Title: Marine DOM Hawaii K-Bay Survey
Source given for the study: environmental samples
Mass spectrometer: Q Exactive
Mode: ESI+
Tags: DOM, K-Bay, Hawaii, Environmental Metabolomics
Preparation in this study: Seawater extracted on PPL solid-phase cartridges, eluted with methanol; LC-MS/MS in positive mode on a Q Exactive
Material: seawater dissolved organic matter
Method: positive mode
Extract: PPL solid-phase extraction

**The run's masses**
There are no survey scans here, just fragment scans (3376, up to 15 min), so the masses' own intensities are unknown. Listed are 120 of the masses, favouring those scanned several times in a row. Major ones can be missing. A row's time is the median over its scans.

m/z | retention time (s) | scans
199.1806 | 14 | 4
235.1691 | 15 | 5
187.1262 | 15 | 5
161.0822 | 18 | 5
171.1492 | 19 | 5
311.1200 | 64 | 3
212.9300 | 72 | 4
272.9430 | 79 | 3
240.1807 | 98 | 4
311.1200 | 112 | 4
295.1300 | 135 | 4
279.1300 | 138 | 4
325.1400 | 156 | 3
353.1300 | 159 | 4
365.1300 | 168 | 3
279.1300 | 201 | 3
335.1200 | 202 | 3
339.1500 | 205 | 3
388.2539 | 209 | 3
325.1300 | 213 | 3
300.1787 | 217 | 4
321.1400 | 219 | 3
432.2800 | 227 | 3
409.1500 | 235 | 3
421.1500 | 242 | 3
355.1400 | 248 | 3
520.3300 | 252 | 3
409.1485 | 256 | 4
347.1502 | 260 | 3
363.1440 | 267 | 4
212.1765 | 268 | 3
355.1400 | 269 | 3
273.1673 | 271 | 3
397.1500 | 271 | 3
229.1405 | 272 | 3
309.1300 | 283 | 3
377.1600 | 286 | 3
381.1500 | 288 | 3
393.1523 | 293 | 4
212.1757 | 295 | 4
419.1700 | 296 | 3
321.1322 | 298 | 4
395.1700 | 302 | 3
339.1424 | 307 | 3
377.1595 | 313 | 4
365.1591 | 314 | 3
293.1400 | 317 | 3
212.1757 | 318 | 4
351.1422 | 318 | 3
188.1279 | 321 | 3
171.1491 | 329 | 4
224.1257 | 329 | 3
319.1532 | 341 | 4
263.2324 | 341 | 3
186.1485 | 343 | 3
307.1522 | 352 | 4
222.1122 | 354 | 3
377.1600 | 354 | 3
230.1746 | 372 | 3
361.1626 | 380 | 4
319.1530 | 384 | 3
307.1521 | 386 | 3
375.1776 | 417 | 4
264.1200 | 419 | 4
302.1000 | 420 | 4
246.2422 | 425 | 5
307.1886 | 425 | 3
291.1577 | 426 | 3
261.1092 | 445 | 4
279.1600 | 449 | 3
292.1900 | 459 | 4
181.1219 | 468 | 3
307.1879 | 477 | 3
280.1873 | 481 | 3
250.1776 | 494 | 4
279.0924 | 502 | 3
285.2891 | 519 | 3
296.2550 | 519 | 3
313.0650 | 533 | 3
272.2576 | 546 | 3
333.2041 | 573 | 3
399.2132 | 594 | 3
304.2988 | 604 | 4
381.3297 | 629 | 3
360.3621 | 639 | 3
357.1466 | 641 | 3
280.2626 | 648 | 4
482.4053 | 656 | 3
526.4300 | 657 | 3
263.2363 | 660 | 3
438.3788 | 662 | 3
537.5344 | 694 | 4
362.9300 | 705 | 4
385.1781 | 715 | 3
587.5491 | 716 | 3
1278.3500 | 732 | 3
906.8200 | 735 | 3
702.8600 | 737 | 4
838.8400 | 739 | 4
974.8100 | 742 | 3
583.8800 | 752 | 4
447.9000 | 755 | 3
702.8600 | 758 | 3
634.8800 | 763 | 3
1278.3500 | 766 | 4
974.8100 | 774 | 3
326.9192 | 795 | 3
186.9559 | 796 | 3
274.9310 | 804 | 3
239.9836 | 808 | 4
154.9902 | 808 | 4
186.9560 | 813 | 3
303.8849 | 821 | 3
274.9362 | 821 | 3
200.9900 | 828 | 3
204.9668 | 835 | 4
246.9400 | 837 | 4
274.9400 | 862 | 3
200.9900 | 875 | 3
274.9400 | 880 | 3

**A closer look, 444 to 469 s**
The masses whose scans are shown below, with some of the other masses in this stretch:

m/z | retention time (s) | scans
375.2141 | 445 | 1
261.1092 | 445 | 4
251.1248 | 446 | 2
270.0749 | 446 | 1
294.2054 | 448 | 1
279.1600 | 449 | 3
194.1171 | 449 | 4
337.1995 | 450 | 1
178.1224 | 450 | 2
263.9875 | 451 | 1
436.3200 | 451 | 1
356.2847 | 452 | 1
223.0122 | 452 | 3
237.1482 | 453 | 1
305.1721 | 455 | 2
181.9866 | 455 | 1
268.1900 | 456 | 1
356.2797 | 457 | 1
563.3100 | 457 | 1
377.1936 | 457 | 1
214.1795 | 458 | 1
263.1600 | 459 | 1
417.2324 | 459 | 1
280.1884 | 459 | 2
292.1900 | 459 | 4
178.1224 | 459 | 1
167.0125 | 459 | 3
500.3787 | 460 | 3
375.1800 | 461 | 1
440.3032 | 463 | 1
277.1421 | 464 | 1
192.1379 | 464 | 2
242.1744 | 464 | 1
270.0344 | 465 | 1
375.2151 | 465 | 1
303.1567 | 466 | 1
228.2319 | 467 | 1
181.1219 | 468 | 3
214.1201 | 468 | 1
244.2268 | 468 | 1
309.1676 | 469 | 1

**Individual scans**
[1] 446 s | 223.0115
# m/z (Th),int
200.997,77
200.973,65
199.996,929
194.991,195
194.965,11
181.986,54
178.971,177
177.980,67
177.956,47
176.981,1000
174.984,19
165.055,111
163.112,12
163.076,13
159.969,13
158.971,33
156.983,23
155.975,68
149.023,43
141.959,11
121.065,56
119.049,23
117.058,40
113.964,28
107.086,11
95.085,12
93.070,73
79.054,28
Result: Reads as metal adduct ion.

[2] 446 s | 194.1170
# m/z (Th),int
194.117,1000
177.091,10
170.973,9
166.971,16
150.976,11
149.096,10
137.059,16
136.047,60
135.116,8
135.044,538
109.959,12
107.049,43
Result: Assigned product ions: 135.044 C8H7O2+, 107.049 C7H7O+. Ion formula C11H16NO2+; adduct and structure open.

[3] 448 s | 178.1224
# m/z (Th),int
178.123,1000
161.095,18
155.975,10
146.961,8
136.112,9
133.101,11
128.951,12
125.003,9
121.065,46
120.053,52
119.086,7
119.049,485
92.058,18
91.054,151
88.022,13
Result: Assigned ions: 121.065 C8H9O+, 119.049 C8H7O+, 91.054 C7H7+. Ion formula C11H16NO+; adduct and structure open.

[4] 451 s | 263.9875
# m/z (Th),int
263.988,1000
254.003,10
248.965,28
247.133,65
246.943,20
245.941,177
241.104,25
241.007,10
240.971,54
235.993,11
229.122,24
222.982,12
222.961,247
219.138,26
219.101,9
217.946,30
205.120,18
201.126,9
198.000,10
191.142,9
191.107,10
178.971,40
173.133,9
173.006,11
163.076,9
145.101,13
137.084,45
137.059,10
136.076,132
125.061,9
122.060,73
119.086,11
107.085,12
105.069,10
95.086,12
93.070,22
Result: Neutral losses: C2H6O to 217.946.

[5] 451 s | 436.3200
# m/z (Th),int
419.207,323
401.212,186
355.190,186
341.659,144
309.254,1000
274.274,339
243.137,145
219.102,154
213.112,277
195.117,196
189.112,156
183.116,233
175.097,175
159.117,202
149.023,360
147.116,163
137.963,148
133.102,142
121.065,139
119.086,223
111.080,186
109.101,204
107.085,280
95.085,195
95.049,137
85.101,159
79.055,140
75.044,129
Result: Fragments with one fitting formula: 159.117 C12H15+, 119.086 C9H11+, 109.101 C8H13+, 107.085 C8H11+, 95.085 C7H11+.

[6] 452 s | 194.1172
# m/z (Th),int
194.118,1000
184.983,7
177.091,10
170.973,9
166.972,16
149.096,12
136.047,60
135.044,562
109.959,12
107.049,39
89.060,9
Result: Assigned product ions: 135.044 C8H7O2+, 107.049 C7H7O+. Ion formula C11H16NO2+; adduct and structure open.

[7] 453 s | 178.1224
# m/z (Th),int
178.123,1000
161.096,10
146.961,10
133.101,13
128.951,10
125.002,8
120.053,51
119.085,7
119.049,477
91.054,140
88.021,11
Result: Fragment formulas: 119.049 C8H7O+, 91.054 C7H7+. Ion formula C11H16NO+; adduct and structure open.

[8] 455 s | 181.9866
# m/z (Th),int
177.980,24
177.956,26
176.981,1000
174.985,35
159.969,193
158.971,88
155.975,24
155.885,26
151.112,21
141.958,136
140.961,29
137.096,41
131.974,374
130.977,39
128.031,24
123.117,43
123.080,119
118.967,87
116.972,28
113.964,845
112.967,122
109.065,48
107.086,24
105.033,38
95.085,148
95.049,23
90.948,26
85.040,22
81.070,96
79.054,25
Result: Reads as inorganic or metal-containing ion.

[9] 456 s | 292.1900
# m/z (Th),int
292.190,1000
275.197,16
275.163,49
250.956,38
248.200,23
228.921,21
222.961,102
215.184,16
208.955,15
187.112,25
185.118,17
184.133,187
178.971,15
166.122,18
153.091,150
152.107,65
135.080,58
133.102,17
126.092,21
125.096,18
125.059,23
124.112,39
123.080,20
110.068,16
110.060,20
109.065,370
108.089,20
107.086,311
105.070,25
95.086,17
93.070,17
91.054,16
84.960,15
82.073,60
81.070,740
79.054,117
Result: Fragments: 184.133 C10H18NO2+, 153.091 C9H13O2+, 109.065 C7H9O+, 107.086 C8H11+, 81.070 C6H9+, 79.054 C6H7+. Best ion formula, uncertain: C17H26NO3+.

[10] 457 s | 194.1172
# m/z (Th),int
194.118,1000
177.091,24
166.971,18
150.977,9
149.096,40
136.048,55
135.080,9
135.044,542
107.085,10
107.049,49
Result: Assigned product ions: 177.091 C11H13O2+, 149.096 C10H13O+, 135.044 C8H7O2+, 107.049 C7H7O+. Ion formula C11H16NO2+; adduct and structure open.

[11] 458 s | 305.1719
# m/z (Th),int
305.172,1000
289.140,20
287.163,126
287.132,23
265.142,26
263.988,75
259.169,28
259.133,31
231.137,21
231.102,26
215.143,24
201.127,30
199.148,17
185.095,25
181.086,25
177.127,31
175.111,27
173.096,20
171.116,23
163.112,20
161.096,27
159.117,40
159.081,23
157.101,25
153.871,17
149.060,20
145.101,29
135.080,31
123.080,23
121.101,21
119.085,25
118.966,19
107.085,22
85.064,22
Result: Neutral losses: H2O to 287.163. Fragments: 287.163 C16H24NaO3+, 177.127 C12H17O+, 159.117 C12H15+, 135.080 C9H11O+. Best ion formula, uncertain: C16H26NaO4+.

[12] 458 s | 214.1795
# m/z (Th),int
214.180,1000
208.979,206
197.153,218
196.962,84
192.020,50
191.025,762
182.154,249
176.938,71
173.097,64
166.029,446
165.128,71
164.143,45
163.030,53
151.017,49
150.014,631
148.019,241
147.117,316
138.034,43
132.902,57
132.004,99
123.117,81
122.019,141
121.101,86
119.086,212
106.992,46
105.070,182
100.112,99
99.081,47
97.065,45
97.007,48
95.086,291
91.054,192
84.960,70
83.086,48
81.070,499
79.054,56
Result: Neutral losses: NH3 to 197.153, CH4O to 182.154, C3H9NO2 to 123.117. Fragments: 147.117 C11H15+, 81.070 C6H9+. Ion C12H24NO2+, likely [M+H]+ of C12H23NO2; structure open.

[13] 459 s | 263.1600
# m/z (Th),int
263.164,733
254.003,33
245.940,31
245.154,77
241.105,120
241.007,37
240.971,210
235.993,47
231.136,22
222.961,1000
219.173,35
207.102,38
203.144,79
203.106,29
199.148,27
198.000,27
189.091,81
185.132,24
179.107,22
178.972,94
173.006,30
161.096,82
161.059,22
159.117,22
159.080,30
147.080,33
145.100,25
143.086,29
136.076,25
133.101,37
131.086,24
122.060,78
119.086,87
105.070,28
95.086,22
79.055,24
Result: No annotation.

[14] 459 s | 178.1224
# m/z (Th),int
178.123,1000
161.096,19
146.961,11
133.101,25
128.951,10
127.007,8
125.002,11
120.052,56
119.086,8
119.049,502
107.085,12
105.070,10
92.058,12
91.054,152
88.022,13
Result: Fragment formulas: 119.049 C8H7O+, 91.054 C7H7+. Ion formula C11H16NO+; adduct and structure open.

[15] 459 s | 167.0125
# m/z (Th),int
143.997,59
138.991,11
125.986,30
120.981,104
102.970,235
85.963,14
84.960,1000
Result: Reads as inorganic or metal-containing ion.

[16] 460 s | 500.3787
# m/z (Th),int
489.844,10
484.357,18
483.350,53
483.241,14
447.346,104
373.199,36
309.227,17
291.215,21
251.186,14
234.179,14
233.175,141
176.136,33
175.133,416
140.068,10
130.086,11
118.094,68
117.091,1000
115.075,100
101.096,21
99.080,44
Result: Peaks explained: 233.175 C12H25O4+, 175.133 C9H19O3+, 117.091 C6H13O2+, 115.075 C6H11O2+. [M+NH4]+ of C24H50O9, probably PPG (8), CC(O)COC(C)COC(C)COC(C)COC(C)COC(C)COC(C)COC(C)CO. Likely class: Organooxygen compounds.
Candidates for C24H50O9 [M+NH4]+, with the chance of each:
  PPG (8), CC(O)COC(C)COC(C)COC(C)COC(C)COC(C)COC(C)COC(C)CO, p=76%
  OCCCOCCCOCCCOCCCOCCCOCCCOCCCOCCCO, p=5%
  CC(O)COC(C)COC(C)COC(C)COCC(C)OCC(C)OCC(C)OCC(C)O, p=4%
  none of these, p=15%

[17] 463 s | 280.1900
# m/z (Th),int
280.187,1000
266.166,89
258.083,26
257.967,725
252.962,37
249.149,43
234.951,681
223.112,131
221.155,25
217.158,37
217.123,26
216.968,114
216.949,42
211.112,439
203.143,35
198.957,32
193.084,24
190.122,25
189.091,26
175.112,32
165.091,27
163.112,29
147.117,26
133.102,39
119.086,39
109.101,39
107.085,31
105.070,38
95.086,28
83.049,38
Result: Fragments with one fitting formula: 133.102 C10H13+, 119.086 C9H11+, 109.101 C8H13+, 105.070 C8H9+, 83.049 C5H7O+.

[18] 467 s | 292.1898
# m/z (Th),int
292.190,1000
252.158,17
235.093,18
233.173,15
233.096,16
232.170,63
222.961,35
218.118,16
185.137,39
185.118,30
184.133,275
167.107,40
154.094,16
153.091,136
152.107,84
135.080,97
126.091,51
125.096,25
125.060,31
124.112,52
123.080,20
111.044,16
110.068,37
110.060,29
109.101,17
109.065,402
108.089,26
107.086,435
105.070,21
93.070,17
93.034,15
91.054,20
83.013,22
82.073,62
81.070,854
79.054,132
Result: Assigned ions: 184.133 C10H18NO2+, 109.065 C7H9O+, 107.086 C8H11+, 81.070 C6H9+. Best ion formula, uncertain: C17H26NO3+.

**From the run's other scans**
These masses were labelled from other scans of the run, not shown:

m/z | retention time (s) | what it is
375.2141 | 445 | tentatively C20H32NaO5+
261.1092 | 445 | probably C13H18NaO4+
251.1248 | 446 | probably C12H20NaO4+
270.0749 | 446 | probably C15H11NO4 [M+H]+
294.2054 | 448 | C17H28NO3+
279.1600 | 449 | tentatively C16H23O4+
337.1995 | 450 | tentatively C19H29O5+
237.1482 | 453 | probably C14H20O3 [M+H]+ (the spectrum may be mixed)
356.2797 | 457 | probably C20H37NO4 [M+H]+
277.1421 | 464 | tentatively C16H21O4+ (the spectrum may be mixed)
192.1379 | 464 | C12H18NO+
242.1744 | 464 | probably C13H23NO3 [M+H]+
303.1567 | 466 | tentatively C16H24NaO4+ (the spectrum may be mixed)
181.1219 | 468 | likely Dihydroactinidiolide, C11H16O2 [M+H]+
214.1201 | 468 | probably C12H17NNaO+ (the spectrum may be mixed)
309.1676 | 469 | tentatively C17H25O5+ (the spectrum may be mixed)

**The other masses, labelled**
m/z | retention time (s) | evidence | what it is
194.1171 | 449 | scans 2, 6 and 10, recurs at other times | C11H16NO2+ (perhaps background, or a peak's tail)
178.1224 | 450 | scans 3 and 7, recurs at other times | C11H16NO+ (perhaps background, or a peak's tail)
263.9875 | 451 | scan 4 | unassigned
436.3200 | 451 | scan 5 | unassigned
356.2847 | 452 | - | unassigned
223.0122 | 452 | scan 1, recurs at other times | probably a metal adduct ion (perhaps background, or a peak's tail)
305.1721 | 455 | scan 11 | tentatively C16H26NaO4+
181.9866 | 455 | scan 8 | probably an inorganic or metal-containing ion
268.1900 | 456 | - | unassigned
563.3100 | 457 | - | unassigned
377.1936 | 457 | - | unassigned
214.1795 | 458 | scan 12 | probably C12H23NO2 [M+H]+
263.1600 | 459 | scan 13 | unassigned
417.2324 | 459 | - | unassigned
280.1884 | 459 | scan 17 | unassigned
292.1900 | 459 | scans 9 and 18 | tentatively C17H26NO3+
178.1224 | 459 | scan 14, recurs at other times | C11H16NO+ (perhaps background, or a peak's tail)
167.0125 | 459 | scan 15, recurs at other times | probably an inorganic or metal-containing ion (perhaps background, or a peak's tail)
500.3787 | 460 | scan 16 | likely PPG (8), C24H50O9 [M+NH4]+, usually a lab contaminant
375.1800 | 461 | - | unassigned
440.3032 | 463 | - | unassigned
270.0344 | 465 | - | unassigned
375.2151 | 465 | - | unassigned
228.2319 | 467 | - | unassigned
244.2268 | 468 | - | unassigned